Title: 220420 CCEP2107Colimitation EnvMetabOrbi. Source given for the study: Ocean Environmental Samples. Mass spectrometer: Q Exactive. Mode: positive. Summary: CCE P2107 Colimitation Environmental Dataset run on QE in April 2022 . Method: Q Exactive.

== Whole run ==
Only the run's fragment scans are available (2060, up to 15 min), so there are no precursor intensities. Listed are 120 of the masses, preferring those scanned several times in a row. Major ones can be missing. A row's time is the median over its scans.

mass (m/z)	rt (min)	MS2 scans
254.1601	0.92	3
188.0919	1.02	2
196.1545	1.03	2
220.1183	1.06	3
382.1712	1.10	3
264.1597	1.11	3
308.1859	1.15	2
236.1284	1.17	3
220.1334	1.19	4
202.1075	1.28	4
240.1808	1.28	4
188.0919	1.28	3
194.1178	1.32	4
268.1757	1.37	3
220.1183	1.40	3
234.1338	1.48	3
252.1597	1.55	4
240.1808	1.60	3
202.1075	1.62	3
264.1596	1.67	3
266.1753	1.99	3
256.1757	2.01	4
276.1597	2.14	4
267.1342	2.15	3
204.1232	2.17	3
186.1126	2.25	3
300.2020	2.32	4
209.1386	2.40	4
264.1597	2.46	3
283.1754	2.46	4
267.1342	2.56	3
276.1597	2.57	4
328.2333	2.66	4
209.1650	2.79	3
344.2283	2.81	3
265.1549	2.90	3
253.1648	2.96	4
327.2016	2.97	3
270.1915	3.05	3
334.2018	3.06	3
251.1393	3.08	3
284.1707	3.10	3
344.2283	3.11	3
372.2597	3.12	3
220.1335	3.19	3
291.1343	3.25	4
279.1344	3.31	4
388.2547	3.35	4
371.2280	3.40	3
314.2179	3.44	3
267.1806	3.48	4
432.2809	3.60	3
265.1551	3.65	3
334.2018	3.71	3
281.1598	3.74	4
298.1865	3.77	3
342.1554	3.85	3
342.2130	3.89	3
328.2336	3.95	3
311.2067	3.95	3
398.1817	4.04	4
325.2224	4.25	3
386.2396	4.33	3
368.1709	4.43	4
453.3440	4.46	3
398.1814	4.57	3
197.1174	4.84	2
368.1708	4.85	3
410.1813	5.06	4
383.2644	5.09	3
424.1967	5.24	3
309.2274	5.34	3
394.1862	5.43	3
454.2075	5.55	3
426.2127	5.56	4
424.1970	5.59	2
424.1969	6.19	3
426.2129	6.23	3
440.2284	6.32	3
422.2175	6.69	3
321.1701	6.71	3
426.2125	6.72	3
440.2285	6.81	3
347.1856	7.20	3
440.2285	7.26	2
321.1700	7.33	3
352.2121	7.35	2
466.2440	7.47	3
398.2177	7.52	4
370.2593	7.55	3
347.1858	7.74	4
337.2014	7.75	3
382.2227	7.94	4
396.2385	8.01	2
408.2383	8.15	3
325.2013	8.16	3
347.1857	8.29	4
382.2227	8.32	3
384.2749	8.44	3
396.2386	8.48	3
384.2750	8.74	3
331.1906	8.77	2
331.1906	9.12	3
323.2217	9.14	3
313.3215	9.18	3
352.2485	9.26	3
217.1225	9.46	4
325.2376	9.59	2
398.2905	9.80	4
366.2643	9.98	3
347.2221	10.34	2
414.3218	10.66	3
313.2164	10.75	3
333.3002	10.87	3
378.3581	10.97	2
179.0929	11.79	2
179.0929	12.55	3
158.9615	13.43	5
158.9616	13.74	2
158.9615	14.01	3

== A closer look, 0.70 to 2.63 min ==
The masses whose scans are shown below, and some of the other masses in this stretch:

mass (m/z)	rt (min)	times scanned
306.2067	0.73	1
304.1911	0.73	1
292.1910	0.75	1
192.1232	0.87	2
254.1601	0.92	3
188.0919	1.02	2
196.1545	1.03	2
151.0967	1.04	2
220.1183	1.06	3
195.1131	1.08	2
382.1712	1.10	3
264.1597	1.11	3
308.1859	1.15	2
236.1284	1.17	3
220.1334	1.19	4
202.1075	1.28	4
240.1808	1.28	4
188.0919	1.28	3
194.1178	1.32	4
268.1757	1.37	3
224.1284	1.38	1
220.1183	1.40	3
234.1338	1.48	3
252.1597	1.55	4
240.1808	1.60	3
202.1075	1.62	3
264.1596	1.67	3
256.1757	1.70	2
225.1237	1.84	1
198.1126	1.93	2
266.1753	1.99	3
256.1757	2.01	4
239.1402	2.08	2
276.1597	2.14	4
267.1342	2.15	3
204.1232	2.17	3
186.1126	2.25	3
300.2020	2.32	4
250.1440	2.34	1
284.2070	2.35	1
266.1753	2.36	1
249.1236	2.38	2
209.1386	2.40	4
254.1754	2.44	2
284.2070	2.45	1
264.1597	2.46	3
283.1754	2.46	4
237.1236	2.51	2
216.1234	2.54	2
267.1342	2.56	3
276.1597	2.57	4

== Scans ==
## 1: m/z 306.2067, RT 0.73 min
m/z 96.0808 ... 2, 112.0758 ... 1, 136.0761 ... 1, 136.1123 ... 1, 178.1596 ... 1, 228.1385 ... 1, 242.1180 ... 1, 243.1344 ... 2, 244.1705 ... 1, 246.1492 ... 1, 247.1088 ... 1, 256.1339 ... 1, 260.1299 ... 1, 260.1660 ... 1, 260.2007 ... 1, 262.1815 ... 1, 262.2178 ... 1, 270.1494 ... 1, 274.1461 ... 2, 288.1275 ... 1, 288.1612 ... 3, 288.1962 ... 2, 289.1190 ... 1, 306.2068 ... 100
The ion is C18H28NO3+.

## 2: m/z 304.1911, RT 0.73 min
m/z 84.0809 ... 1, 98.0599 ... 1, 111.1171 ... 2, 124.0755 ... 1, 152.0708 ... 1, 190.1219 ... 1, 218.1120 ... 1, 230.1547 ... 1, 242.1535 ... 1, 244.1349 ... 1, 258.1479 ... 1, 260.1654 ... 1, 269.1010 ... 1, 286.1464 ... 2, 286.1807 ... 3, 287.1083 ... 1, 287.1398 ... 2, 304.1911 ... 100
Tentative composition C18H26NO3+. Confidence 0.89.
Peak assignments: 84.0809: C5H10N+ | 98.0599: C5H8NO+ | 111.1171: C8H15+ | 124.0755: C7H10NO+ | 152.0708: C8H10NO2+ | 230.1547: C15H20NO+ loss of C3H6O2 | 242.1535: C16H20NO+ loss of C2H6O2 | 260.1654: C16H22NO2+ loss of C2H4O | 286.1807: C18H24NO2+ loss of H2O | 304.1911: precursor

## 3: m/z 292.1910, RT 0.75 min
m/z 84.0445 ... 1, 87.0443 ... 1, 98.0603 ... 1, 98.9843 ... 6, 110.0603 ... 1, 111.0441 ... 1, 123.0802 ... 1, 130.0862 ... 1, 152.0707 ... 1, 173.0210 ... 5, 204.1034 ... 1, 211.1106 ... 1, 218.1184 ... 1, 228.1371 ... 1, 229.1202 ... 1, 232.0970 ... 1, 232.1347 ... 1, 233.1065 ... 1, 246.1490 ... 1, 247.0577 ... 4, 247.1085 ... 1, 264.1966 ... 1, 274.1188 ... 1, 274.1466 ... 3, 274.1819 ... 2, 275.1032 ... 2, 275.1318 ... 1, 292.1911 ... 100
Tentative composition C17H26NO3+.

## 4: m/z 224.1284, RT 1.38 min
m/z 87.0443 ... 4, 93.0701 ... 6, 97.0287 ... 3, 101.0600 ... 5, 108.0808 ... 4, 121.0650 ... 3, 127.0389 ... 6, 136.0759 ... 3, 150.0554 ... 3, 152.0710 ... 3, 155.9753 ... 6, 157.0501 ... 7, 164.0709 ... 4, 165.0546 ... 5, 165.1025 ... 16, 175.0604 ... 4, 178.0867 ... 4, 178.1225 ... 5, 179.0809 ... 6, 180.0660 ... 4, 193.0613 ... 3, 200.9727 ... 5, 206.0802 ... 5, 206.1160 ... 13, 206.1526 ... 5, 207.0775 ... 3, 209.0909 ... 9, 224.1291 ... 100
Tentative composition C12H18NO3+.

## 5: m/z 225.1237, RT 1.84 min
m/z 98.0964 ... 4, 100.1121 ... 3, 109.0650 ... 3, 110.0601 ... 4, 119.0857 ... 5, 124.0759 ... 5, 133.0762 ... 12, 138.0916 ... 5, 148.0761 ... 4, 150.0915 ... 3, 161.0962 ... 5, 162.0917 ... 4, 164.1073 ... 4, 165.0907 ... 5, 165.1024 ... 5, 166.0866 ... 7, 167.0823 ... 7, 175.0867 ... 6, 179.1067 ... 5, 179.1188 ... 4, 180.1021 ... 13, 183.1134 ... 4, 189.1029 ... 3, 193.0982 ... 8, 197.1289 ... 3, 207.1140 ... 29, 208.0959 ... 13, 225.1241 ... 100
Likely formula C11H16N2O3 ([M+H]+, ion C11H17N2O3+). Confidence 0.74.
Peak assignments: 98.0964: C6H12N+ | 100.1121: C6H14N+ | 109.0650: C7H9O+ | 110.0601: C6H8NO+ | 119.0857: C9H11+ | 124.0759: C7H10NO+ | 133.0762: C8H9N2+ loss of C3H8O3 | 138.0916: C8H12NO+ loss of C3H5NO2 | 148.0761: C9H10NO+ loss of C2H7NO2 | 150.0915: C9H12NO+ loss of C2H5NO2 | 162.0917: C10H12NO+ loss of CH5NO2 | 164.1073: C10H14NO+ loss of CH3NO2 | 165.0907: C10H13O2+ loss of CH4N2O | 165.1024: C9H13N2O+ loss of C2H4O2 | 166.0866: C9H12NO2+ loss of C2H5NO | 167.0823: C8H11N2O2+ loss of C3H6O | 175.0867: C10H11N2O+ | 179.1188: C10H15N2O+ loss of CH2O2 | 180.1021: C10H14NO2+ loss of CH3NO | 183.1134: C9H15N2O2+ loss of C2H2O | 189.1029: C11H13N2O+ loss of 2 H2O | 193.0982: C10H13N2O2+ loss of CH4O | 197.1289: C10H17N2O2+ loss of CO | 207.1140: C11H15N2O2+ loss of H2O | 225.1241: precursor

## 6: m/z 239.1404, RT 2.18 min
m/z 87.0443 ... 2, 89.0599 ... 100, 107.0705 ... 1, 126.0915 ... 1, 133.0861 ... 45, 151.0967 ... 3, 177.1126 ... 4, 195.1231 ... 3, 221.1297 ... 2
Likely formula C12H18N2O3 ([M+H]+, ion C12H19N2O3+). Confidence 0.86.
Chance of each structure for C12H18N2O3 [M+H]+: Secobarbital, C=CCC1(C(C)CCC)C(O)=NC(=O)N=C1O 0.15 | other 0.85

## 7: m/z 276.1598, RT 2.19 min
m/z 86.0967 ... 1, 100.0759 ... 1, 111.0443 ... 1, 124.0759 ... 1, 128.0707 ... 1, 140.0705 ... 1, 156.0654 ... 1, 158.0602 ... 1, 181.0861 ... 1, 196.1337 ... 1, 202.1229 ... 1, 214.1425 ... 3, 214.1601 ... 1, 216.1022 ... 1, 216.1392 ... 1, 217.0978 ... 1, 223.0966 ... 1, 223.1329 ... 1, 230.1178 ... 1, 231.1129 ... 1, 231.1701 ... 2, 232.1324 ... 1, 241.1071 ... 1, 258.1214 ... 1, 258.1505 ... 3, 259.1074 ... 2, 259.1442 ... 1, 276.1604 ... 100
Tentative composition C16H22NO3+. Confidence 0.80.
Peak assignments: 86.0967: C5H12N+ | 100.0759: C5H10NO+ | 111.0443: C6H7O2+ | 124.0759: C7H10NO+ | 128.0707: C6H10NO2+ | 140.0705: C7H10NO2+ | 156.0654: C7H10NO3+ | 158.0602: C10H8NO+ | 181.0861: C10H13O3+ loss of C6H9N | 196.1337: C11H18NO2+ loss of C5H4O | 202.1229: C13H16NO+ loss of C3H6O2 | 214.1601: C15H20N+ loss of CH2O3 | 216.1022: C13H14NO2+ loss of C3H8O | 216.1392: C14H18NO+ loss of C2H4O2 | 223.1329: C13H19O3+ loss of C3H3N | 230.1178: C14H16NO2+ loss of C2H6O | 276.1604: precursor

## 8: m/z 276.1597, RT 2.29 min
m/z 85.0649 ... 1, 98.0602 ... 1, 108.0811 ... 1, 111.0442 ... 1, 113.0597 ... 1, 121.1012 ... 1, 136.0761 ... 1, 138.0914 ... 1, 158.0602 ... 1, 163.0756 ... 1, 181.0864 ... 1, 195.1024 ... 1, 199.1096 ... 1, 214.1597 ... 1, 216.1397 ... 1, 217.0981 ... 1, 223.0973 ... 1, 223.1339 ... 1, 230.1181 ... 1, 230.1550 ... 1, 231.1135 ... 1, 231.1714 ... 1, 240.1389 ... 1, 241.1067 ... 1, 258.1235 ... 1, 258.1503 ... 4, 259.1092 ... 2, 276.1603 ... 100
The ion is C16H22NO3+. Confidence 0.98.
Peak assignments: 85.0649: C5H9O+ | 98.0602: C5H8NO+ | 108.0811: C7H10N+ | 111.0442: C6H7O2+ | 113.0597: C6H9O2+ | 121.1012: C9H13+ | 136.0761: C8H10NO+ | 138.0914: C8H12NO+ | 158.0602: C10H8NO+ | 163.0756: C10H11O2+ | 181.0864: C10H13O3+ loss of C6H9N | 195.1024: C11H15O3+ loss of C5H7N | 214.1597: C15H20N+ loss of CH2O3 | 223.1339: C13H19O3+ loss of C3H3N | 230.1181: C14H16NO2+ loss of C2H6O | 230.1550: C15H20NO+ loss of CH2O2 | 240.1389: C16H18NO+ loss of 2 H2O | 276.1603: precursor

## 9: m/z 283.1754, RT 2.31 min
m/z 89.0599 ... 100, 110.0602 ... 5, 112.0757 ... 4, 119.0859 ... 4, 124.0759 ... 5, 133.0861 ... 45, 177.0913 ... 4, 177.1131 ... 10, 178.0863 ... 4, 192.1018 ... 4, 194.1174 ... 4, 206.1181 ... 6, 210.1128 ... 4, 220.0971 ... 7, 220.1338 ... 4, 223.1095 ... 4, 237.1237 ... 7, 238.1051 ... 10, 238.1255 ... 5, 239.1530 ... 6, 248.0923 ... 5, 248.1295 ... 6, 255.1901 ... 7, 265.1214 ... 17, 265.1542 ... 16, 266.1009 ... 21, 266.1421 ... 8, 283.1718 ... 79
By mass alone: 133.0861 C6H13O3+, 124.0759 C7H10NO+, 110.0602 C6H8NO+, 89.0599 C4H9O2+. Candidate ion formulas, none certain: C12H27O7+ 0.09. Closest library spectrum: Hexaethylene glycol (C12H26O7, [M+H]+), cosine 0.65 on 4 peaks; too weak to name it.

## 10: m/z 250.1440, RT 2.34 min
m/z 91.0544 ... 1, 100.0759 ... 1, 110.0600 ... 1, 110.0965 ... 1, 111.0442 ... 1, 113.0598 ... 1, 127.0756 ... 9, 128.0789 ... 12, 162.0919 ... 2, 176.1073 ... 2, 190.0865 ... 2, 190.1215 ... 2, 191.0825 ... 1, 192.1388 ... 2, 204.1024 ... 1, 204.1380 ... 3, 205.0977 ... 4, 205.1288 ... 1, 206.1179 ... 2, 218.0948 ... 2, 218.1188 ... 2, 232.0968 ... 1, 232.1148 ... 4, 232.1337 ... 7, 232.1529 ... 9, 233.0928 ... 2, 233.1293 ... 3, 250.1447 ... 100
Tentative composition C14H20NO3+. Confidence 0.83.
Peak assignments: 91.0544: C7H7+ | 100.0759: C5H10NO+ | 110.0600: C6H8NO+ | 110.0965: C7H12N+ | 111.0442: C6H7O2+ | 113.0598: C6H9O2+ | 127.0756: C7H11O2+ | 162.0919: C10H12NO+ loss of C4H8O2 | 176.1073: C11H14NO+ loss of C3H6O2 | 190.0865: C11H12NO2+ loss of C3H8O | 192.1388: C12H18NO+ loss of C2H2O2 | 204.1024: C12H14NO2+ loss of C2H6O | 204.1380: C13H18NO+ loss of CH2O2 | 206.1179: C12H16NO2+ loss of C2H4O | 218.0948: C13H14O3+• | 218.1188: C13H16NO2+ loss of CH4O | 232.1337: C14H18NO2+ loss of H2O | 250.1447: precursor

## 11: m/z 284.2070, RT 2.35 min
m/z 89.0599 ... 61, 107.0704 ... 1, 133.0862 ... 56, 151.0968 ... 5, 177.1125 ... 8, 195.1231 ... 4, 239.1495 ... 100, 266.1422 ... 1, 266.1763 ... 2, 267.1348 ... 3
[M+NH4]+ of C12H26O6; best candidate, uncertain: 3,6,9,12,15-Pentaoxaheptadecan-1-ol, CCOCCOCCOCCOCCOCCO. Confidence 0.55.
Peak assignments: 89.0599: C4H9O2+ | 133.0862: C6H13O3+ | 151.0968: C6H15O4+ | 239.1495: C10H23O6+ loss of C2H7N
Chance of each structure for C12H26O6 [M+NH4]+: 3,6,9,12,15-Pentaoxaheptadecan-1-ol, CCOCCOCCOCCOCCOCCO 0.55 | other 0.45

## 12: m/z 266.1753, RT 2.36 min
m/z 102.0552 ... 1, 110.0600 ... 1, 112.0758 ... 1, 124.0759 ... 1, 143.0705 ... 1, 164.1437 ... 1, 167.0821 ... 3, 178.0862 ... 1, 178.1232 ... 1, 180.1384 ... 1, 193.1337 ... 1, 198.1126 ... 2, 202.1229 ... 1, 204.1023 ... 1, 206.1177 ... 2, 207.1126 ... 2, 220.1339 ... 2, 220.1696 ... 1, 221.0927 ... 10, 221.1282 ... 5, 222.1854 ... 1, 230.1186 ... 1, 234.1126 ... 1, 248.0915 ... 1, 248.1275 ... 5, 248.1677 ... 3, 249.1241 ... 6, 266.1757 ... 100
Tentative composition C15H24NO3+.

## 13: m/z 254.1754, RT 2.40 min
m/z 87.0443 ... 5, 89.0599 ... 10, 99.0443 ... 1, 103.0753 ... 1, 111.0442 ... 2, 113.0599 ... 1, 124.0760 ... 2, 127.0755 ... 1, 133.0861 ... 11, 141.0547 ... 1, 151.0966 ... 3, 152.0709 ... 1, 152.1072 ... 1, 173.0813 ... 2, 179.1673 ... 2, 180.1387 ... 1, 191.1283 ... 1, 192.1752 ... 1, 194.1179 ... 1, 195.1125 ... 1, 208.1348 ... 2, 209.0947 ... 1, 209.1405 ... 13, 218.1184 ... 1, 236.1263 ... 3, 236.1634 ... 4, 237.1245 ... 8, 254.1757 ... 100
Tentative composition C14H24NO3+. Confidence 0.72.
Peak assignments: 87.0443: C4H7O2+ | 99.0443: C5H7O2+ | 103.0753: C5H11O2+ | 111.0442: C6H7O2+ | 113.0599: C6H9O2+ | 124.0760: C7H10NO+ | 127.0755: C7H11O2+ | 141.0547: C7H9O3+ | 152.0709: C8H10NO2+ | 152.1072: C9H14NO+ | 180.1387: C11H18NO+ loss of C3H6O2 | 192.1752: C13H22N+ loss of CH2O3 | 194.1179: C11H16NO2+ loss of C3H8O | 209.1405: C12H19NO2+• | 254.1757: precursor

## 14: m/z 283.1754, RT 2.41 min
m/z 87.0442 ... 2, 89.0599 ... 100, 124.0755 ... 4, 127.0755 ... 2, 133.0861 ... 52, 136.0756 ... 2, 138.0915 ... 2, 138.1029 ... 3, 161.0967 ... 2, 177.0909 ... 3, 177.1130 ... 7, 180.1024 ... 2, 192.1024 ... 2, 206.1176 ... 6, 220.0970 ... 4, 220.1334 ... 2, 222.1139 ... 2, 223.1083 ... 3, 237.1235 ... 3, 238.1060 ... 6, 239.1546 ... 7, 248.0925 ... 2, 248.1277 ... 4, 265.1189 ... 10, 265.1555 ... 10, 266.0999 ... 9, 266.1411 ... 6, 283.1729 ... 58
By mass alone: 133.0861 C6H13O3+, 89.0599 C4H9O2+. Candidate ion formulas, none certain: C12H27O7+ 0.18. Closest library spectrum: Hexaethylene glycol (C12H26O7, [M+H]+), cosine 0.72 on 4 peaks; too weak to name it.

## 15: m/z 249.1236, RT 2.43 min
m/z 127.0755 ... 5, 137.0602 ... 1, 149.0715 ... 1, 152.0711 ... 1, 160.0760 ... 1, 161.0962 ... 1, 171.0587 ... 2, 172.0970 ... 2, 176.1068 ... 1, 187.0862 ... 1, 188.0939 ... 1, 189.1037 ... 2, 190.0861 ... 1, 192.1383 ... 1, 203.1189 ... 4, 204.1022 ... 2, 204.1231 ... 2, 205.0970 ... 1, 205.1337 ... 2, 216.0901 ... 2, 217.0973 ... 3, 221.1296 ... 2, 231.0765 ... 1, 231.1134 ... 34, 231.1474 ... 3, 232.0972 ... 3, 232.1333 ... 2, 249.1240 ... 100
Likely formula C13H16N2O3 ([M+H]+, ion C13H17N2O3+). Confidence 0.88.
Peak assignments: 127.0755: C7H11O2+ | 149.0715: C8H9N2O+ | 172.0970: C8H14NO3+ loss of C5H3N | 203.1189: C12H15N2O+ loss of CH2O2 | 204.1022: C12H14NO2+ loss of CH3NO | 205.1337: C12H17N2O+ loss of CO2 | 217.0973: C12H13N2O2+ loss of CH4O | 221.1296: C12H17N2O2+ loss of CO | 231.1134: C13H15N2O2+ loss of H2O | 232.0972: C13H14NO3+ loss of NH3 | 249.1240: precursor
Chance of each structure for C13H16N2O3 [M+H]+: Cc1c(N)c(O)c2c(C)c3n(c2c1O)CCC3O 0.05 | Cc1c(CO)c2c(n1C)C(=O)C=C(N(C)C)C2=O 0.05 | CC1=C(N2CC2)C(=O)C(CCO)=C(N2CC2)C1=O 0.03 | other 0.87

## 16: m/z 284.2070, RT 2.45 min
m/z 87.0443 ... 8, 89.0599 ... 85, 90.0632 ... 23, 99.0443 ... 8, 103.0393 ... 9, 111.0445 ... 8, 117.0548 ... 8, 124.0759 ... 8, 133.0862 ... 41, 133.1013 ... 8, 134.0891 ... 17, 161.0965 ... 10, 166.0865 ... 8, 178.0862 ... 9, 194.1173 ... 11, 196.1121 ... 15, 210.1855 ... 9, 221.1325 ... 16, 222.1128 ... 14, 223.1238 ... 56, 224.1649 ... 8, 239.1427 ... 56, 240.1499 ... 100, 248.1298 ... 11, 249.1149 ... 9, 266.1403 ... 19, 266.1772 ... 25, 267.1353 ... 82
The ion is C12H30NO6+. A better scan would help confirm this.

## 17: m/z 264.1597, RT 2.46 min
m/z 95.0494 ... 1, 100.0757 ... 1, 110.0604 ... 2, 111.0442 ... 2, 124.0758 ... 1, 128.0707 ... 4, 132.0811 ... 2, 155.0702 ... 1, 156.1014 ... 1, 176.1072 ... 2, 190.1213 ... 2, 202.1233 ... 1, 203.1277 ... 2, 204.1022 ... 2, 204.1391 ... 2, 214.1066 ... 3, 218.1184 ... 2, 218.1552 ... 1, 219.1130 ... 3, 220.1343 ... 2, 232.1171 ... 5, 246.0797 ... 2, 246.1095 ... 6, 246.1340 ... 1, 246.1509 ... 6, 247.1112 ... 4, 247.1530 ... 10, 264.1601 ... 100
Likely formula C15H21NO3 ([M+H]+, ion C15H22NO3+).

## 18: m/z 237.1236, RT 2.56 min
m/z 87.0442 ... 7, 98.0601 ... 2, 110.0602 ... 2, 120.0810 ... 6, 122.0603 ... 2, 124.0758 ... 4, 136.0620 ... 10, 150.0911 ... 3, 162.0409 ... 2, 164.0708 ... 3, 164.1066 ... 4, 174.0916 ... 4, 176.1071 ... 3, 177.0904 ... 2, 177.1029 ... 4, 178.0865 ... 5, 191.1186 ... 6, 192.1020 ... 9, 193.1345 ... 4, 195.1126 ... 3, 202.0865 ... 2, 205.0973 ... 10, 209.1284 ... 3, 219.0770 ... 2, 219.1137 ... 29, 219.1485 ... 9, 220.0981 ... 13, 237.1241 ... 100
The ion is C12H17N2O3+. Confidence 1.00.
Peak assignments: 87.0442: C4H7O2+ | 98.0601: C5H8NO+ | 110.0602: C6H8NO+ | 120.0810: C8H10N+ | 122.0603: C7H8NO+ | 124.0758: C7H10NO+ | 150.0911: C9H12NO+ loss of C3H5NO2 | 164.0708: C9H10NO2+ loss of C3H7NO | 164.1066: C10H14NO+ loss of C2H3NO2 | 174.0916: C11H12NO+ loss of CH5NO2 | 176.1071: C11H14NO+ loss of CH3NO2 | 177.0904: C11H13O2+ loss of CH4N2O | 177.1029: C10H13N2O+ loss of C2H4O2 | 178.0865: C10H12NO2+ loss of C2H5NO | 191.1186: C11H15N2O+ loss of CH2O2 | 192.1020: C11H14NO2+ loss of CH3NO | 193.1345: C11H17N2O+ loss of CO2 | 195.1126: C10H15N2O2+ loss of C2H2O | 202.0865: C12H12NO2+ loss of H2O + NH3 | 205.0973: C11H13N2O2+ loss of CH4O | 209.1284: C11H17N2O2+ loss of CO | 219.1137: C12H15N2O2+ loss of H2O | 220.0981: C12H14NO3+ loss of NH3 | 237.1241: precursor

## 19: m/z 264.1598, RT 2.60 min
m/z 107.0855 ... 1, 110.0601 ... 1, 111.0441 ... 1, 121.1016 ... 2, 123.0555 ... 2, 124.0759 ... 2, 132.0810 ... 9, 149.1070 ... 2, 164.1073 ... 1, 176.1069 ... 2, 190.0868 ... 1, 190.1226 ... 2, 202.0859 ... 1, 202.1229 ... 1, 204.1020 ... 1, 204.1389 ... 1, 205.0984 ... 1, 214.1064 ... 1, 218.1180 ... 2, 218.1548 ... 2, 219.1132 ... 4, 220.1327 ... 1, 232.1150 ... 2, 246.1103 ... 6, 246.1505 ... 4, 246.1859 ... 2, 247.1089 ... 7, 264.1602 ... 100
Likely formula C15H21NO3 ([M+H]+, ion C15H22NO3+). Confidence 0.81.
Peak assignments: 107.0855: C8H11+ | 110.0601: C6H8NO+ | 111.0441: C6H7O2+ | 121.1016: C9H13+ | 124.0759: C7H10NO+ | 132.0810: C9H10N+ | 164.1073: C10H14NO+ | 176.1069: C11H14NO+ loss of C4H8O2 | 190.0868: C11H12NO2+ loss of C4H10O | 190.1226: C12H16NO+ loss of C3H6O2 | 202.0859: C12H12NO2+ | 202.1229: C13H16NO+ loss of C2H6O2 | 204.1020: C12H14NO2+ loss of C3H8O | 204.1389: C13H18NO+ loss of C2H4O2 | 218.1180: C13H16NO2+ loss of C2H6O | 218.1548: C14H20NO+ loss of CH2O2 | 220.1327: C13H18NO2+ loss of C2H4O | 264.1602: precursor

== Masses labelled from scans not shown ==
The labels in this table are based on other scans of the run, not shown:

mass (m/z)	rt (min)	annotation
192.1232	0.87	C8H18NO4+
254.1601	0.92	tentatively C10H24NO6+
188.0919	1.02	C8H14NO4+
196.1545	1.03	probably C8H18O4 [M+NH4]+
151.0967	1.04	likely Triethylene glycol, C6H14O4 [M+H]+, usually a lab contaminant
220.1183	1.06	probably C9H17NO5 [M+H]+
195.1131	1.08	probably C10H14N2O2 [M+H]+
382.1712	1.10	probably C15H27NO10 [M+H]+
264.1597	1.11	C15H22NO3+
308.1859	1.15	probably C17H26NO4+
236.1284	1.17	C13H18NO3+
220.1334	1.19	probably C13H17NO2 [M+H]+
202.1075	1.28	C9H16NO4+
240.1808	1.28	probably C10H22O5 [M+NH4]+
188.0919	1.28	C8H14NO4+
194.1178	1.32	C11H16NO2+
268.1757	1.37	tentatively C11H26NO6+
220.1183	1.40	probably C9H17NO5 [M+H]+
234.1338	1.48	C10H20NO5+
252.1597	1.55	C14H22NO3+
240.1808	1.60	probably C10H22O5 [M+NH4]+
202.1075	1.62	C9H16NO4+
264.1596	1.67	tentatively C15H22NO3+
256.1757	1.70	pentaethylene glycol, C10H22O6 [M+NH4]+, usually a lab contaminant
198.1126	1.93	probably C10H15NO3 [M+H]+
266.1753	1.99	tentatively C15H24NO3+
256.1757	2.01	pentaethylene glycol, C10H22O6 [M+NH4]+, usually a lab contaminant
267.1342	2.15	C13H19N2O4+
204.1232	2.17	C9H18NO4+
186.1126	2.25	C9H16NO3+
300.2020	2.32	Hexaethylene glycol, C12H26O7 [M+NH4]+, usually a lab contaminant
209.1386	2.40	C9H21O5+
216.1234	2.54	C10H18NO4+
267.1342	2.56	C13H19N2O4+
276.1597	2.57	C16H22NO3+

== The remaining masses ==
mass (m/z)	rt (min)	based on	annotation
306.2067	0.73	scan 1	probably C18H28NO3+
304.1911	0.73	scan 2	tentatively C18H26NO3+
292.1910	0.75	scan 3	tentatively C17H26NO3+
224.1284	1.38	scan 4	tentatively C12H18NO3+
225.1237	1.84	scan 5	probably C11H16N2O3 [M+H]+
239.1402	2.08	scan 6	probably C12H18N2O3 [M+H]+
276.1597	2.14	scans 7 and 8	tentatively C16H22NO3+
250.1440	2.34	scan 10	tentatively C14H20NO3+
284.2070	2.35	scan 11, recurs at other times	tentatively 3,6,9,12,15-Pentaoxaheptadecan-1-ol, C12H26O6 [M+NH4]+, usually a lab contaminant (perhaps background, or a peak's tail)
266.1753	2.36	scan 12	tentatively C15H24NO3+
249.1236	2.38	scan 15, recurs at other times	probably C13H16N2O3 [M+H]+ (perhaps background, or a peak's tail)
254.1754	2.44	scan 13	tentatively C14H24NO3+
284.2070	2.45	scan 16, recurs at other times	probably C12H30NO6+ (perhaps background, or a peak's tail)
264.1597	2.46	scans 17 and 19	probably C15H21NO3 [M+H]+
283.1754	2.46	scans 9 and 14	no label
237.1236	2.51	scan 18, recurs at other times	C12H17N2O3+ (perhaps background, or a peak's tail)